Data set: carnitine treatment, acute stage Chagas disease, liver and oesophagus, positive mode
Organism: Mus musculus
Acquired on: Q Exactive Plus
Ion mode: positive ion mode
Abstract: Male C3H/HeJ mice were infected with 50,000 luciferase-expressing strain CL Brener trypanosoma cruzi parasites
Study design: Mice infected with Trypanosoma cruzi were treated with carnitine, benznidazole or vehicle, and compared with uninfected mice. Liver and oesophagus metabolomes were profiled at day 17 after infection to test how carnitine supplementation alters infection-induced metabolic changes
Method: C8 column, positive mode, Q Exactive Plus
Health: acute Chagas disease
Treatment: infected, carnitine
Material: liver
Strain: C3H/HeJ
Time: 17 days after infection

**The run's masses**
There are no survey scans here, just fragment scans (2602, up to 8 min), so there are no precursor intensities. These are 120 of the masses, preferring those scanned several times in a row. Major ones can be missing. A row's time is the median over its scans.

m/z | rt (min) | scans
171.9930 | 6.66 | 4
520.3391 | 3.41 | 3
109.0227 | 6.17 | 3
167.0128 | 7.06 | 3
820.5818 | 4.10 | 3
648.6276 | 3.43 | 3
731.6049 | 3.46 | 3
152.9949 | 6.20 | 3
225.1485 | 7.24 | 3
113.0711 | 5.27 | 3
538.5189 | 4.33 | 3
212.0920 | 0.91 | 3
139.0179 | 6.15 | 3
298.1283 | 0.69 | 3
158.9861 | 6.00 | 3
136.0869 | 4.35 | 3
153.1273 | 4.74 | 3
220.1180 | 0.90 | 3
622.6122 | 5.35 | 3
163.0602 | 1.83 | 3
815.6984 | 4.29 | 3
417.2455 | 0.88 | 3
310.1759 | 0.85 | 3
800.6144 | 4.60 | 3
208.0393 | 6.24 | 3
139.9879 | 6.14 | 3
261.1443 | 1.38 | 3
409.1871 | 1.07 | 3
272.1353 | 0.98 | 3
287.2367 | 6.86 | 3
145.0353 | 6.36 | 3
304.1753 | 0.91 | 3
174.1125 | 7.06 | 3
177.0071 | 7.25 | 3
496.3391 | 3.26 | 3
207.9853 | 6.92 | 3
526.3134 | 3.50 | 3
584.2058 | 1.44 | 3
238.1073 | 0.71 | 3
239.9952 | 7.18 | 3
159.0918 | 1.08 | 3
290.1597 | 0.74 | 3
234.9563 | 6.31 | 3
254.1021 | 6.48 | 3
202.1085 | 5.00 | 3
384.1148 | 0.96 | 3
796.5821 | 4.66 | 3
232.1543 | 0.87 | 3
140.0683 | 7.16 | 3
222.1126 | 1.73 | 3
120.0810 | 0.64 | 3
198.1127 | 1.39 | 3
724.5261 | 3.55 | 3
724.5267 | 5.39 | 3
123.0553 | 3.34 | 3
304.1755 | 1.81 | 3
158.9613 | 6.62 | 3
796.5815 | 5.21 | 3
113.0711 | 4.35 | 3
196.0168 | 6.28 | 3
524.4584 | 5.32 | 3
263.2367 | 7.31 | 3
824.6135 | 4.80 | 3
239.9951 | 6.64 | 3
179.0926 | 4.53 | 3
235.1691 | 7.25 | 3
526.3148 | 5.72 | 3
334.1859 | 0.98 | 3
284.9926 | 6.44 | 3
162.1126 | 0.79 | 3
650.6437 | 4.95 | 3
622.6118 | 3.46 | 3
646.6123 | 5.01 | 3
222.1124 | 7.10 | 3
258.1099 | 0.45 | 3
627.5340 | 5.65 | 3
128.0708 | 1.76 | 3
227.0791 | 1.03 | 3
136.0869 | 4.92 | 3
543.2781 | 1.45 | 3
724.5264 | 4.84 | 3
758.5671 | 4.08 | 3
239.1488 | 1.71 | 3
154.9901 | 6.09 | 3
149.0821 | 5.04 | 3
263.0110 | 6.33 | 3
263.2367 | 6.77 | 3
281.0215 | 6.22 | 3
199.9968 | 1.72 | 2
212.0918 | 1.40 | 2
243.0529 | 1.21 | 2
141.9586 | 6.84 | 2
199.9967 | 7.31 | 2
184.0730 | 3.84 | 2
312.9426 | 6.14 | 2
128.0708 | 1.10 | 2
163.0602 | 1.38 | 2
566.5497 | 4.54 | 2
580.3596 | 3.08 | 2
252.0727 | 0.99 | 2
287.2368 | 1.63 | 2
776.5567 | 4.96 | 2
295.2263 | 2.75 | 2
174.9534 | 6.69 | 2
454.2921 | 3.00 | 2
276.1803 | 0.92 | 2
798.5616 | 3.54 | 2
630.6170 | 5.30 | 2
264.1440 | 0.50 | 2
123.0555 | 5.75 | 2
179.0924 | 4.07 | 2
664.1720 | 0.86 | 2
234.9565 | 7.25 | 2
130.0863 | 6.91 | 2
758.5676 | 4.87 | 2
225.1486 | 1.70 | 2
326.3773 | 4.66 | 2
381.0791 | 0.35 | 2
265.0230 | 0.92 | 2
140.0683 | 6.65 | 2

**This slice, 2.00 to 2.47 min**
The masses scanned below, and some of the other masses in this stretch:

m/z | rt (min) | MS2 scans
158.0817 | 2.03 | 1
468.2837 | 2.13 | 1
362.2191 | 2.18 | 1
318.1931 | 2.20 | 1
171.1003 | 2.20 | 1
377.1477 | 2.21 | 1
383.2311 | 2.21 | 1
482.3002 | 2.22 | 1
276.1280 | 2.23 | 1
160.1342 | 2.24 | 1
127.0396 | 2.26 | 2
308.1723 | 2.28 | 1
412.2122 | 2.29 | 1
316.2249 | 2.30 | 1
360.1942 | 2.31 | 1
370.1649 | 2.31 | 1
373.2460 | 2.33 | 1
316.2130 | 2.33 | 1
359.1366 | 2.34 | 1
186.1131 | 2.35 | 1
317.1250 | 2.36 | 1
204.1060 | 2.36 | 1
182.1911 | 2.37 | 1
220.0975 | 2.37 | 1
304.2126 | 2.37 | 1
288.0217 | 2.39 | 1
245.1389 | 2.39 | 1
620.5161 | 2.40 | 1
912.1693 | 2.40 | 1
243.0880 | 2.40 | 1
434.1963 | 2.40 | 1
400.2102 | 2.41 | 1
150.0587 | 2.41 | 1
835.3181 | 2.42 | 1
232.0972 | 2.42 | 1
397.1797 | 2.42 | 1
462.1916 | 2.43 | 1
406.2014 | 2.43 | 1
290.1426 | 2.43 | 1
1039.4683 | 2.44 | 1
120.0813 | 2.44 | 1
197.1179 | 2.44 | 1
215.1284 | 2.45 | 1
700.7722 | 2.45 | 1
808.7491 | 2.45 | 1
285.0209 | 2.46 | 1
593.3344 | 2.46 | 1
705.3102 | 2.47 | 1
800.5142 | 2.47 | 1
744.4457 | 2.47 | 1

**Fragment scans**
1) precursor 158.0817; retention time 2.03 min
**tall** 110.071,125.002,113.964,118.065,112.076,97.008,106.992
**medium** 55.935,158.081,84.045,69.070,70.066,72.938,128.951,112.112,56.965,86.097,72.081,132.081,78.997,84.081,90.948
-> Best ion formula, uncertain: C7H12NO3+. This scan alone may not settle the call. Some main peaks are unassigned, so the spectrum may be mixed.

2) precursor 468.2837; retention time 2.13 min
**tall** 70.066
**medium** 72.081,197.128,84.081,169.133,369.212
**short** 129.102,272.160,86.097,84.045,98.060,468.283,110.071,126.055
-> By mass alone: 110.071 C5H8N3+, 98.060 C5H8NO+, 86.097 C5H12N+, 84.081 C5H10N+, 84.045 C4H6NO+, 72.081 C4H10N+, 70.066 C4H8N+. Commonly read as 84.081 (lysine or pipecolate immonium), 70.066 (proline immonium), though other structures fit. No formula scored well. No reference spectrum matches.

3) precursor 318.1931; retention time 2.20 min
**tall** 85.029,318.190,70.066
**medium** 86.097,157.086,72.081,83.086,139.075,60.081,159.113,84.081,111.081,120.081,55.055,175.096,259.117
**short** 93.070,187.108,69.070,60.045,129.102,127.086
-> Tentatively the lipid CAR 8:1;O2 (C15H27NO6, [M+H]+).
Peak formulas, by exact mass:
- 55.055: C4H7+
- 60.045: C2H6NO+
- 60.081: C3H10N+
- 69.070: C5H9+
- 70.066: C4H8N+
- 72.081: C4H10N+
- 83.086: C6H11+
- 84.081: C5H10N+
- 85.029: C4H5O2+
- 86.097: C5H12N+
- 93.070: C7H9+
- 111.081: C7H11O+
- 120.081: C8H10N+
- 139.075: C8H11O2+
- 157.086: C8H13O3+
- 175.096: C8H15O4+
- 259.117: C12H19O6+ (C3H9N lost)
- 318.190: C15H28NO6+ (precursor)

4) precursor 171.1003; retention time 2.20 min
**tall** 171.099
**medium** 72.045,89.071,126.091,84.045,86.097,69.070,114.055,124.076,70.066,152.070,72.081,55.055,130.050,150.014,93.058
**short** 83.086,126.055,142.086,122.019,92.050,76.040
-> By mass alone: 114.055 C5H8NO2+, 92.050 C6H6N+, 83.086 C6H11+, 69.070 C5H9+, 55.055 C4H7+. No formula scored well. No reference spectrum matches.

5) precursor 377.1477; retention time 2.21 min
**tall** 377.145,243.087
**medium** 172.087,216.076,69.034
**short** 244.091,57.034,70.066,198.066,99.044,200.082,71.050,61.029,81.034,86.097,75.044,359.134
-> Likely Riboflavin, Cc1cc2nc3c(=O)[nH]c(=O)nc-3n(CC(O)C(O)C(O)CO)c2cc1C (C17H20N4O6, [M+H]+).
Possible structures for C17H20N4O6 [M+H]+ (probability):
- Riboflavin, Cc1cc2nc3c(=O)[nH]c(=O)nc-3n(CC(O)C(O)C(O)CO)c2cc1C 88%
- something else 12%
Peak formulas, by exact mass:
- 57.034: C3H5O+
- 61.029: C2H5O2+
- 69.034: C4H5O+
- 70.066: C4H8N+
- 71.050: C4H7O+
- 75.044: C3H7O2+
- 81.034: C5H5O+
- 86.097: C5H12N+
- 99.044: C5H7O2+
- 172.087: C10H10N3+
- 198.066: C11H8N3O+
- 200.082: C11H10N3O+
- 216.076: C11H10N3O2+
- 359.134: C17H19N4O5+ (H2O lost)
- 377.145: C17H21N4O6+ (precursor)

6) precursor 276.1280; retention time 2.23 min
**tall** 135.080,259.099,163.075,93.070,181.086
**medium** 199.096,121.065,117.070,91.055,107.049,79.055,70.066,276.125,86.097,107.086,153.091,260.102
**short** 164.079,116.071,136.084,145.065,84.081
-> Best ion formula, uncertain: C12H22NO4S+.
Peak formulas, by exact mass:
- 79.055: C6H7+
- 91.055: C7H7+
- 93.070: C7H9+
- 107.049: C7H7O+
- 107.086: C8H11+
- 117.070: C9H9+
- 121.065: C8H9O+
- 135.080: C9H11O+
- 145.065: C10H9O+
- 153.091: C9H13O2+
- 163.075: C10H11O2+
- 181.086: C10H13O3+
- 199.096: C10H15O4+ (C2H7NS lost)
- 259.099: C12H19O4S+ (NH3 lost)
- 276.125: C12H22NO4S+ (precursor)

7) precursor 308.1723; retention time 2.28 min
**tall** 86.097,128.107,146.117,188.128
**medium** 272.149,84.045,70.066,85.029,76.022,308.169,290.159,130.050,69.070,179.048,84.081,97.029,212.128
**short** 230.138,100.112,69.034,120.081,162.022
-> By mass alone: 130.050 C5H8NO3+, 120.081 C8H10N+, 100.112 C6H14N+, 97.029 C5H5O2+, 86.097 C5H12N+, 85.029 C4H5O2+, 84.081 C5H10N+, 84.045 C4H6NO+, 70.066 C4H8N+, 69.070 C5H9+, 69.034 C4H5O+. Commonly read as 86.097 (leucine or isoleucine immonium), 84.045 (glutamate or glutamine fragment), 70.066 (proline immonium), though other structures fit. No formula scored well. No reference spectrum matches.

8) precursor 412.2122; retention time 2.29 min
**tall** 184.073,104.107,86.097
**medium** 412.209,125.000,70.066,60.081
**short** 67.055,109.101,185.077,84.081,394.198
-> Tentatively the lipid LPC 9:1;O (C17H34NO8P, [M+H]+).
Peak formulas, by exact mass:
- 60.081: C3H10N+
- 67.055: C5H7+
- 70.066: C4H8N+
- 84.081: C5H10N+
- 86.097: C5H12N+
- 104.107: C5H14NO+
- 109.101: C8H13+
- 125.000: C2H6O4P+
- 184.073: C5H15NO4P+
- 394.198: C17H33NO7P+ (H2O lost)
- 412.209: C17H35NO8P+ (precursor)

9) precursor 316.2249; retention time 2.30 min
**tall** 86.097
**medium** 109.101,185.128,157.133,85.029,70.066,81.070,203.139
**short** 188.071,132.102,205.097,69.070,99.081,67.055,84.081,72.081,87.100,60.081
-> Tentatively Ala-Leu-Ile, CCC(C)C(NC(=O)C(CC(C)C)NC(=O)C(C)N)C(=O)O or a related isomer (C15H29N3O4, [M+H]+).
Peak formulas, by exact mass:
- 60.081: C3H10N+
- 67.055: C5H7+
- 69.070: C5H9+
- 70.066: C4H8N+
- 72.081: C4H10N+
- 81.070: C6H9+
- 84.081: C5H10N+
- 85.029: C4H5O2+
- 86.097: C5H12N+
- 99.081: C6H11O+
- 109.101: C8H13+
- 132.102: C6H14NO2+
- 157.133: C8H17N2O+
- 185.128: C9H17N2O2+
- 203.139: C9H19N2O3+

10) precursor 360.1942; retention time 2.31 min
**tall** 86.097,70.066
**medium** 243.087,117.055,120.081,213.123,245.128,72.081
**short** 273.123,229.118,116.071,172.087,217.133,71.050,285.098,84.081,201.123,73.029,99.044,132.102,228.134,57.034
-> By mass alone: 172.087 C10H10N3+, 120.081 C8H10N+, 117.055 C5H9O3+, 116.071 C5H10NO2+, 99.044 C5H7O2+, 86.097 C5H12N+, 84.081 C5H10N+, 73.029 C3H5O2+, 72.081 C4H10N+, 71.050 C4H7O+, 70.066 C4H8N+, 57.034 C3H5O+. Commonly read as 120.081 (phenylalanine immonium), 86.097 (leucine or isoleucine immonium), 70.066 (proline immonium), though other structures fit. No formula scored well. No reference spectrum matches.

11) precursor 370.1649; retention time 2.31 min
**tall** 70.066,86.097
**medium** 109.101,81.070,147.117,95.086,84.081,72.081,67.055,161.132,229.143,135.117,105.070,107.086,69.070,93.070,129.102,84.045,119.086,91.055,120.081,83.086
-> Candidate ion formulas, none certain: C21H24NO5+, score 0.89. Assuming C21H24NO5+: peaks explained: 161.132 C12H17+, 147.117 C11H15+, 135.117 C10H15+, 120.081 C8H10N+, 119.086 C9H11+, 109.101 C8H13+, 107.086 C8H11+, 105.070 C8H9+, 95.086 C7H11+, 93.070 C7H9+, 91.055 C7H7+, 86.097 C5H12N+, 84.081 C5H10N+, 84.045 C4H6NO+, 83.086 C6H11+, 81.070 C6H9+, 72.081 C4H10N+, 70.066 C4H8N+, 69.070 C5H9+, 67.055 C5H7+. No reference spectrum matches.

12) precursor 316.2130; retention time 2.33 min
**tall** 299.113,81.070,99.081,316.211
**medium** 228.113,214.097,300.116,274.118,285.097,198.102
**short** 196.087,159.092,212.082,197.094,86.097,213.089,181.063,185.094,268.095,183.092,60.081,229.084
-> Best ion formula, uncertain: C16H30NO5+. This scan alone may not settle the call. Some main peaks are unassigned, so the spectrum may be mixed.

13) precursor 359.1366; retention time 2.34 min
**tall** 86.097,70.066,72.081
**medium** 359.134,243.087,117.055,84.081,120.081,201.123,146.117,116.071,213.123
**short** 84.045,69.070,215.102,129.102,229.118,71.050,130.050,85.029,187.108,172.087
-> By mass alone: 172.087 C10H10N3+, 130.050 C5H8NO3+, 120.081 C8H10N+, 117.055 C5H9O3+, 116.071 C5H10NO2+, 86.097 C5H12N+, 85.029 C4H5O2+, 84.081 C5H10N+, 84.045 C4H6NO+, 72.081 C4H10N+, 71.050 C4H7O+, 70.066 C4H8N+, 69.070 C5H9+. Commonly read as 120.081 (phenylalanine immonium), 84.081 (lysine or pipecolate immonium), 70.066 (proline immonium), though other structures fit. No formula scored well. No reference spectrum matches.

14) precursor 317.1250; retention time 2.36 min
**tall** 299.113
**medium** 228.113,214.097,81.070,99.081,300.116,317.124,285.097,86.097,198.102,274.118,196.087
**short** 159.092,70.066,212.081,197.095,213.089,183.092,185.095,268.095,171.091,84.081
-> C15H17N4O4+; most likely C15H16N4O4 as [M+H]+. No structure assigned. This scan alone may not settle the call.
Peak formulas, by exact mass:
- 70.066: C4H8N+
- 81.070: C6H9+
- 84.081: C5H10N+
- 86.097: C5H12N+
- 99.081: C6H11O+
- 159.092: C10H11N2+
- 171.091: C11H11N2+
- 183.092: C12H11N2+
- 196.087: C12H10N3+
- 198.102: C12H12N3+
- 212.081: C12H10N3O+
- 214.097: C12H12N3O+
- 228.113: C13H14N3O+ (C2H3NO3 lost)
- 274.118: C14H16N3O3+ (HNCO lost)
- 285.097: C14H13N4O3+ (CH4O lost)
- 299.113: C15H15N4O3+ (H2O lost)
- 317.124: C15H17N4O4+ (precursor)

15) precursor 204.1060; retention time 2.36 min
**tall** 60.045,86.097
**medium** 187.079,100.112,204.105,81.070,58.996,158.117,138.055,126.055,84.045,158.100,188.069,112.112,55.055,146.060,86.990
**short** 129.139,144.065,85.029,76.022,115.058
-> C9H18NO2S+; most likely C9H17NO2S as [M+H]+. No structure assigned. This scan alone may not settle the call.
Possible structures for C9H17NO2S [M+H]+ (probability):
- 2-pentyl-1,3-thiazolidine-4-carboxylic acid, CCCCCC1NC(C(=O)O)CS1 27%
- 2-pentan-2-yl-1,3-thiazolidine-4-carboxylic acid, CCCC(C)C1NC(C(=O)O)CS1 4%
- something else 69%
Peak formulas, by exact mass:
- 55.055: C4H7+
- 58.996: C2H3S+
- 60.045: C2H6NO+
- 76.022: C2H6NS+
- 81.070: C6H9+
- 84.045: C4H6NO+
- 85.029: C4H5O2+
- 86.097: C5H12N+
- 86.990: C3H3OS+
- 100.112: C6H14N+
- 112.112: C7H14N+ (C2H4O2S lost)
- 115.058: C6H11S+ (C3H7NO2 lost)
- 126.055: C6H8NO2+
- 158.100: C8H16NS+ (CH2O2 lost)
- 158.117: C8H16NO2+ (CH2S lost)
- 187.079: C9H15O2S+ (NH3 lost)
- 204.105: C9H18NO2S+ (precursor)

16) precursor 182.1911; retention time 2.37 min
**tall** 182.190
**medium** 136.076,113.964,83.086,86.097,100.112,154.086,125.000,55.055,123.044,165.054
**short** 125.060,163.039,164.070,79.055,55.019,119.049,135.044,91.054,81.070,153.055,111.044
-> Best ion formula, uncertain: C12H24N+. This scan alone may not settle the call.

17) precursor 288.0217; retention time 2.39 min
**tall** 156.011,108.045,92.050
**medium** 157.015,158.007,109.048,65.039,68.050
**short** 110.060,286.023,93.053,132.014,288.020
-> [M+H]+ of C10H10ClN3O3S; best candidate, uncertain: Cc1onc(NS(=O)(=O)c2ccc(N)cc2)c1Cl. This scan alone may not settle the call.
Possible structures for C10H10ClN3O3S [M+H]+ (probability):
- Cc1onc(NS(=O)(=O)c2ccc(N)cc2)c1Cl 52%
- something else 48%
Peak formulas, by exact mass:
- 65.039: C5H5+
- 68.050: C4H6N+
- 92.050: C6H6N+
- 108.045: C6H6NO+
- 110.060: C6H8NO+
- 156.011: C6H6NO2S+
- 288.020: C10H11ClN3O3S+ (precursor)

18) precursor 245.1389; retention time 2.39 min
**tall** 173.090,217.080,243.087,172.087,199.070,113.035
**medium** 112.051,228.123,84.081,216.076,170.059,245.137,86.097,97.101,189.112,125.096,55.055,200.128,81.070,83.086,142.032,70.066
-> Neutral losses: C6H10O5 to 83.086. By mass alone: 172.087 C10H10N3+, 112.051 C4H6N3O+, 97.101 C7H13+, 86.097 C5H12N+, 84.081 C5H10N+, 83.086 C6H11+, 81.070 C6H9+, 70.066 C4H8N+, 55.055 C4H7+. Commonly read as 86.097 (leucine or isoleucine immonium), 84.081 (lysine or pipecolate immonium), 70.066 (proline immonium), though other structures fit. No formula scored well. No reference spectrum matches.

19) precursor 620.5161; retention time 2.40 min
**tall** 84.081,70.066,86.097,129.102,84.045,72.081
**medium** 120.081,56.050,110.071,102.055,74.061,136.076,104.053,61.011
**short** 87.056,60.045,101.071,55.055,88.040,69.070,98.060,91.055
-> By mass alone: 120.081 C8H10N+, 110.071 C5H8N3+, 102.055 C4H8NO2+, 101.071 C4H9N2O+, 98.060 C5H8NO+, 91.055 C7H7+, 88.040 C3H6NO2+, 87.056 C3H7N2O+, 86.097 C5H12N+, 84.081 C5H10N+, 84.045 C4H6NO+, 74.061 C3H8NO+, 72.081 C4H10N+, 70.066 C4H8N+, 69.070 C5H9+, 60.045 C2H6NO+, 56.050 C3H6N+, 55.055 C4H7+. Commonly read as 120.081 (phenylalanine immonium), 110.071 (histidine immonium), 86.097 (leucine or isoleucine immonium), though other structures fit. No formula scored well. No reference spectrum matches.

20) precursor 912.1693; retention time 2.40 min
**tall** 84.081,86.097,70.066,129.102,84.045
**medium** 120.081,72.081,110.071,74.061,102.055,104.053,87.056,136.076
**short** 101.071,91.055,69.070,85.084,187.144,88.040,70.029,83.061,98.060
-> By mass alone: 120.081 C8H10N+, 110.071 C5H8N3+, 102.055 C4H8NO2+, 101.071 C4H9N2O+, 91.055 C7H7+, 87.056 C3H7N2O+, 86.097 C5H12N+, 84.081 C5H10N+, 84.045 C4H6NO+, 74.061 C3H8NO+, 72.081 C4H10N+, 70.066 C4H8N+, 69.070 C5H9+. Commonly read as 120.081 (phenylalanine immonium), 110.071 (histidine immonium), 86.097 (leucine or isoleucine immonium), though other structures fit. No formula scored well. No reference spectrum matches.

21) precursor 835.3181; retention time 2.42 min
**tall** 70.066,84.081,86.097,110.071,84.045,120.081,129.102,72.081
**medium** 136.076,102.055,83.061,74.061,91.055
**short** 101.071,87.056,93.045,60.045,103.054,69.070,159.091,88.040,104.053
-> By mass alone: 159.091 C10H11N2+, 120.081 C8H10N+, 110.071 C5H8N3+, 103.054 C8H7+, 102.055 C4H8NO2+, 101.071 C4H9N2O+, 93.045 C5H5N2+, 91.055 C7H7+, 88.040 C3H6NO2+, 87.056 C3H7N2O+, 86.097 C5H12N+, 84.081 C5H10N+, 84.045 C4H6NO+, 83.061 C4H7N2+, 74.061 C3H8NO+, 72.081 C4H10N+, 70.066 C4H8N+, 69.070 C5H9+, 60.045 C2H6NO+. Commonly read as 120.081 (phenylalanine immonium), 110.071 (histidine immonium), 86.097 (leucine or isoleucine immonium), though other structures fit. No formula scored well. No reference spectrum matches.

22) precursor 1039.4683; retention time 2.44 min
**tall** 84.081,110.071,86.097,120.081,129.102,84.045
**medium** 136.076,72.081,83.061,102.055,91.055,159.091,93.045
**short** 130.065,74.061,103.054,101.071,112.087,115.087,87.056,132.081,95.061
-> By mass alone: 159.091 C10H11N2+, 132.081 C9H10N+, 130.065 C9H8N+, 120.081 C8H10N+, 115.087 C5H11N2O+, 112.087 C5H10N3+, 110.071 C5H8N3+, 103.054 C8H7+, 102.055 C4H8NO2+, 101.071 C4H9N2O+, 95.061 C5H7N2+, 93.045 C5H5N2+, 91.055 C7H7+, 87.056 C3H7N2O+, 86.097 C5H12N+, 84.081 C5H10N+, 84.045 C4H6NO+, 83.061 C4H7N2+, 74.061 C3H8NO+, 72.081 C4H10N+. Commonly read as 120.081 (phenylalanine immonium), 110.071 (histidine immonium), 86.097 (leucine or isoleucine immonium), though other structures fit. No formula scored well. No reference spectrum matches.

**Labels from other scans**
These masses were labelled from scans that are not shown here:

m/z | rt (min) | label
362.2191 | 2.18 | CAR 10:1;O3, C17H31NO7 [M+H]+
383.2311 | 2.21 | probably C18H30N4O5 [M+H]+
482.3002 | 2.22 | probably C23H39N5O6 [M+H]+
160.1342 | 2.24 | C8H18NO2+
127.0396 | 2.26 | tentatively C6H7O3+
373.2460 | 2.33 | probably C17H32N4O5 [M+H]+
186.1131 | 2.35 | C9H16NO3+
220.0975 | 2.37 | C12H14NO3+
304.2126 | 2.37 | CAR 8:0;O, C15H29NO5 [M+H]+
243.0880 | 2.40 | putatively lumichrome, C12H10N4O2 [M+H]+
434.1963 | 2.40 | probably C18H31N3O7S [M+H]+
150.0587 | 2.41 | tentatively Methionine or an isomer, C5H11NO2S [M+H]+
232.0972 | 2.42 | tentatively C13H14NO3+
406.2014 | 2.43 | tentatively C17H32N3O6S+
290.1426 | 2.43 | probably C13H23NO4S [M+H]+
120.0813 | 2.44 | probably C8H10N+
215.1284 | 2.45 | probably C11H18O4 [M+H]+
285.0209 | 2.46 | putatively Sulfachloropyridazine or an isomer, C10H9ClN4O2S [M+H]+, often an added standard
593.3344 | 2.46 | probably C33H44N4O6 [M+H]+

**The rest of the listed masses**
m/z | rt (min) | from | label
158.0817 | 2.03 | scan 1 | tentatively C7H12NO3+ (the spectrum may be mixed)
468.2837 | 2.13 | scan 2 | no label
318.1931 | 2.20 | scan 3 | tentatively CAR 8:1;O2, C15H27NO6 [M+H]+
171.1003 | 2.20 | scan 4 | no label
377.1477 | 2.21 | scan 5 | likely Riboflavin, C17H20N4O6 [M+H]+
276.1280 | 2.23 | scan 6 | tentatively C12H22NO4S+
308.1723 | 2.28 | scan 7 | no label
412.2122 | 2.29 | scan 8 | tentatively LPC 9:1;O, C17H34NO8P [M+H]+
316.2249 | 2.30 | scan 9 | tentatively Ala-Leu-Ile or an isomer, C15H29N3O4 [M+H]+
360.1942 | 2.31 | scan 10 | no label
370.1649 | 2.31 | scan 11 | no label
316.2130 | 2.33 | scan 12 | tentatively C16H30NO5+ (the spectrum may be mixed)
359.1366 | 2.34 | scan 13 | no label
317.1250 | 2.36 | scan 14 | probably C15H16N4O4 [M+H]+
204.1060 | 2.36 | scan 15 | probably C9H17NO2S [M+H]+
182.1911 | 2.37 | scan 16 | tentatively C12H24N+
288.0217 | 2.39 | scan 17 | tentatively Cc1onc(NS(=O)(=O)c2ccc(N)cc2)c1Cl, C10H10ClN3O3S [M+H]+, often an added standard
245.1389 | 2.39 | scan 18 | no label
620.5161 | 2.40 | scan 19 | no label
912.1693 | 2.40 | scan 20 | no label
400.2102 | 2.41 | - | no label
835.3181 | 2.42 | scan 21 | no label
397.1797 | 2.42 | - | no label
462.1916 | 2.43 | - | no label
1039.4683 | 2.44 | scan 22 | no label
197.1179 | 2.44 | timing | probably [M+H-H2O]+ of the molecule that gives 215.1284 (C11H18O4)
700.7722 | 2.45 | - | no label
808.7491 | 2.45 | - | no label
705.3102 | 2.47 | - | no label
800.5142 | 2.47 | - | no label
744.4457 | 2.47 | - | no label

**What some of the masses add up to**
- At 2.45 min, 2 masses probably come from one molecule, C11H18O4: 215.1284 [M+H]+ and 197.1179 [M+H-H2O]+.